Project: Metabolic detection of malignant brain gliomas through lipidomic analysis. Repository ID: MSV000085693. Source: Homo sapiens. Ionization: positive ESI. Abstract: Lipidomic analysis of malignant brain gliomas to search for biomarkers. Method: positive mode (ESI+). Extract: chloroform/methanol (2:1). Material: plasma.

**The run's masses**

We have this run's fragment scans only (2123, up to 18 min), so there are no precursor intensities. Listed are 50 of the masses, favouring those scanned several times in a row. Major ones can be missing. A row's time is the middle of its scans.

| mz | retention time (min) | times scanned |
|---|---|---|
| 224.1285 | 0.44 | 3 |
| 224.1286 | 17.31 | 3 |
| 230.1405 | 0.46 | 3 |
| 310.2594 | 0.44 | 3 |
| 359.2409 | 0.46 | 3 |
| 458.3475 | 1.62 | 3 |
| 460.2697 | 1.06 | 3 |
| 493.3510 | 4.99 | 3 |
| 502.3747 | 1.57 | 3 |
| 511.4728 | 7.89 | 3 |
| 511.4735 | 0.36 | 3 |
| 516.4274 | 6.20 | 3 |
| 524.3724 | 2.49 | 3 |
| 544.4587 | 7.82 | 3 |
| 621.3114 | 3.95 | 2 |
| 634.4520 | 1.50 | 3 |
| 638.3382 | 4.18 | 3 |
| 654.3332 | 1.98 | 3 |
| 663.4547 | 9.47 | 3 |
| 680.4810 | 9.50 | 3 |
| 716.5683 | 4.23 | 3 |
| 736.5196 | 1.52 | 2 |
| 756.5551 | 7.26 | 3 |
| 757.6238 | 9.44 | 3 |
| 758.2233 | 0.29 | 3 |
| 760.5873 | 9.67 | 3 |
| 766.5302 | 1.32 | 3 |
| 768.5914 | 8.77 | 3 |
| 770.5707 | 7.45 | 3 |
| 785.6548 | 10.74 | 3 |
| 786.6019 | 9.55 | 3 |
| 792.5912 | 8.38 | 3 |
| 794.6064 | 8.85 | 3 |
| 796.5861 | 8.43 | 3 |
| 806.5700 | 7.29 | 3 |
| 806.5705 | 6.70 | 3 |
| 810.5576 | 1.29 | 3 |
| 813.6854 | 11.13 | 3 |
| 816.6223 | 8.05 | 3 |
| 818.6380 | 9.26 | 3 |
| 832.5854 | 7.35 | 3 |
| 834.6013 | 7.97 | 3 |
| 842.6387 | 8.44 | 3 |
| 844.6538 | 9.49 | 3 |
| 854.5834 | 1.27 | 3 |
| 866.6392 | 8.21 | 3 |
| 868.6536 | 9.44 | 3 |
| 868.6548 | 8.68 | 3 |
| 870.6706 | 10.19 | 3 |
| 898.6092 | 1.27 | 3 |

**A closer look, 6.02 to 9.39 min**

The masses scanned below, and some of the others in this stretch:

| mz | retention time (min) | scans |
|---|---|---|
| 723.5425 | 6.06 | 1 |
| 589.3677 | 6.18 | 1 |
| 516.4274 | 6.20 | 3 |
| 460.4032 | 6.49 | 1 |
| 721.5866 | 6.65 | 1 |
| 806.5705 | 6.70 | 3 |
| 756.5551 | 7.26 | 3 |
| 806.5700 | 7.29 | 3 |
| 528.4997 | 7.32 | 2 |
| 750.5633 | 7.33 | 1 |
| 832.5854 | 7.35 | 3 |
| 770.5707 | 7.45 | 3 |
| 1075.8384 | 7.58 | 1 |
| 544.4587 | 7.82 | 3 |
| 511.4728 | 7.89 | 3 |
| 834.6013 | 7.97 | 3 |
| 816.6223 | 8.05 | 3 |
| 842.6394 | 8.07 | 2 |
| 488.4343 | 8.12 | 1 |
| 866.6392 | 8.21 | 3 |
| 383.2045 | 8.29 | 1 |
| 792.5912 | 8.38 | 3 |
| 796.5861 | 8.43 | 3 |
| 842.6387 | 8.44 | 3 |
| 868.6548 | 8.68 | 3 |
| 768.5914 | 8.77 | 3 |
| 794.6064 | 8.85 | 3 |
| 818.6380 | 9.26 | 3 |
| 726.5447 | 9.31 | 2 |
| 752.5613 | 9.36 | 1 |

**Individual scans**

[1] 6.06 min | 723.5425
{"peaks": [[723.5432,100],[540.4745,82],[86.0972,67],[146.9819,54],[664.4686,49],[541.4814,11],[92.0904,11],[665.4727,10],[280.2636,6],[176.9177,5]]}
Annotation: The ion is C39H77N2NaO6P+.
Peak assignments: 723.5432: C39H77N2NaO6P+ (precursor) | 664.4686: C36H68NNaO6P+ loss of C3H9N | 280.2636: C16H35NNaO+ | 146.9819: C2H5NaO4P+ | 86.0972: C5H12N+

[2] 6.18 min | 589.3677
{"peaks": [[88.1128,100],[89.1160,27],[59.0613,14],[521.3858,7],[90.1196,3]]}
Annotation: Small ions: 88.1128 C5H14N+, 59.0613 C2H7N2+. No confident formula. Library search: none.

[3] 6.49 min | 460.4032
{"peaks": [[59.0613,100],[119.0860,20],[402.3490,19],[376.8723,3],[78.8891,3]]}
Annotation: Small ions: 119.0860 C9H11+, 59.0613 C2H7N2+. No confident formula. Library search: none.

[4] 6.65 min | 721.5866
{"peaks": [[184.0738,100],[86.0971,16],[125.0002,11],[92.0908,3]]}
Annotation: Ranked ion formulas (unconfirmed): C39H82N2O7P+ 0.72. If right, neutral C39H81N2O7P, [M+H]+. Under C39H82N2O7P+: fragment formulas: 184.0738 C5H15NO4P+, 125.0002 C2H6O4P+, 86.0971 C5H12N+. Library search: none.

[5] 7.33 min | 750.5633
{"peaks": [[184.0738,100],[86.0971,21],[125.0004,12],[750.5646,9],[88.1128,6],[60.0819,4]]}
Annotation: The ion is C40H81NO9P+.
Peak assignments: 750.5646: C40H81NO9P+ (precursor) | 184.0738: C5H15NO4P+ | 125.0004: C2H6O4P+ | 88.1128: C5H14N+ | 86.0971: C5H12N+

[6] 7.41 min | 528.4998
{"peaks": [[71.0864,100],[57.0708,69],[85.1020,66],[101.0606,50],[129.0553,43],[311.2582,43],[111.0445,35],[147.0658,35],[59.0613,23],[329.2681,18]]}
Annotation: Likely formula C32H62O4 ([M+NH4]+, ion C32H66NO4+). Class: Fatty Acyls.
Peak assignments: 147.0658: C6H11O4+ | 129.0553: C6H9O3+ | 111.0445: C6H7O2+ | 101.0606: C5H9O2+ | 85.1020: C6H13+ | 71.0864: C5H11+ | 57.0708: C4H9+
Structure candidates for C32H62O4 [M+NH4]+, most likely first: bis(11-methyldodecyl) hexanedioate, CC(C)CCCCCCCCCCOC(=O)CCCCC(=O)OCCCCCCCCCCC(C)C: 0.16 | ditridecyl hexanedioate, CCCCCCCCCCCCCOC(=O)CCCCC(=O)OCCCCCCCCCCCCC: 0.12 | other: 0.72

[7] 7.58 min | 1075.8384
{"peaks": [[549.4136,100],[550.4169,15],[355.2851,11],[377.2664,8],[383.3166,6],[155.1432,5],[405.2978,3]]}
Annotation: The ion is C62H116NaO12+. Much of the strong signal is not assigned to this ion.

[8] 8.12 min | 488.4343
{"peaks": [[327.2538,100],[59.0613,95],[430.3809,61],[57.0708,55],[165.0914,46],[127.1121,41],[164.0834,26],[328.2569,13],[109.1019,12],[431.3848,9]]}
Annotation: Small ions: 127.1121 C8H15O+, 109.1019 C8H13+, 59.0613 C2H7N2+, 57.0708 C4H9+. No confident formula. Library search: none.

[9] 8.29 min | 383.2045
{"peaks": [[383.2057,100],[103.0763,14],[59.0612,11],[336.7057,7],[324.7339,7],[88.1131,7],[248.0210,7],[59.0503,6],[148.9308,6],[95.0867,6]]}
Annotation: Tentative composition C18H32NaO7+. This ion alone may not settle the call.

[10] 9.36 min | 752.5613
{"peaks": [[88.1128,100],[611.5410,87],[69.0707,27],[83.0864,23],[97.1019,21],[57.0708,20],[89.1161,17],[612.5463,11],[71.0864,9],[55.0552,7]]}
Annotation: Likely the lipid LPE 38:5 (C43H78NO7P, [M+H]+). This scan alone may not settle the call.
Peak assignments: 611.5410: C41H71O3+ loss of C2H8NO4P | 97.1019: C7H13+ | 88.1128: C5H14N+ | 83.0864: C6H11+ | 71.0864: C5H11+ | 69.0707: C5H9+ | 57.0708: C4H9+ | 55.0552: C4H7+

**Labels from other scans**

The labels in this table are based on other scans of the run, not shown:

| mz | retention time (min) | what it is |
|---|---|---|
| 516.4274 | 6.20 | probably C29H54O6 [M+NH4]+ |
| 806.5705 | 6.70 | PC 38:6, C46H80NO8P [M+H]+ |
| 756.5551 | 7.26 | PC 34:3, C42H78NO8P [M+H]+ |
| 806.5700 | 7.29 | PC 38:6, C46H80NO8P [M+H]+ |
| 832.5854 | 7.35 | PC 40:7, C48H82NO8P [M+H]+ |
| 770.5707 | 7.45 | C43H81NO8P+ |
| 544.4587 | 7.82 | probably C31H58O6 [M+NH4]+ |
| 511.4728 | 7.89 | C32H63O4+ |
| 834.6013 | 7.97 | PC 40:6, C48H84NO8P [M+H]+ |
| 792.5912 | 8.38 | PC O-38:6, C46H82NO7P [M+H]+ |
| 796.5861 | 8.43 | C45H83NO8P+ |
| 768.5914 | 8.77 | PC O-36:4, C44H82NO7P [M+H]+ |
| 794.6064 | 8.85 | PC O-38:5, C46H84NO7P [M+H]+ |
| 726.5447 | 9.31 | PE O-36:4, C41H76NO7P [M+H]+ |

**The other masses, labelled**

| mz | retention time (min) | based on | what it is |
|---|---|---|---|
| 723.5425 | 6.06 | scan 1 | C39H77N2NaO6P+ |
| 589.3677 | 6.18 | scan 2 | no label |
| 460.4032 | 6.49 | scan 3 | no label |
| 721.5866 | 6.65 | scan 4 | no label |
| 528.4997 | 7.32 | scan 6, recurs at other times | probably C32H62O4 [M+NH4]+ (perhaps background, or a peak's tail) |
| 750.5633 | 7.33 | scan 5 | C40H81NO9P+ |
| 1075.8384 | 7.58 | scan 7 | probably C62H116NaO12+ (the spectrum may be mixed) |
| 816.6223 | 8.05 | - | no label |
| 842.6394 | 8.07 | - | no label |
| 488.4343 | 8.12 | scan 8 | no label |
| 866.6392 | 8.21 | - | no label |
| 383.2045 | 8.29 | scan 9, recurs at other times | tentatively C18H32NaO7+ (perhaps background, or a peak's tail) |
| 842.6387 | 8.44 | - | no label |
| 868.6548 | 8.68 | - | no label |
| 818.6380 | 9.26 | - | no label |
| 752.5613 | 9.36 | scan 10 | likely LPE 38:5, C43H78NO7P [M+H]+ |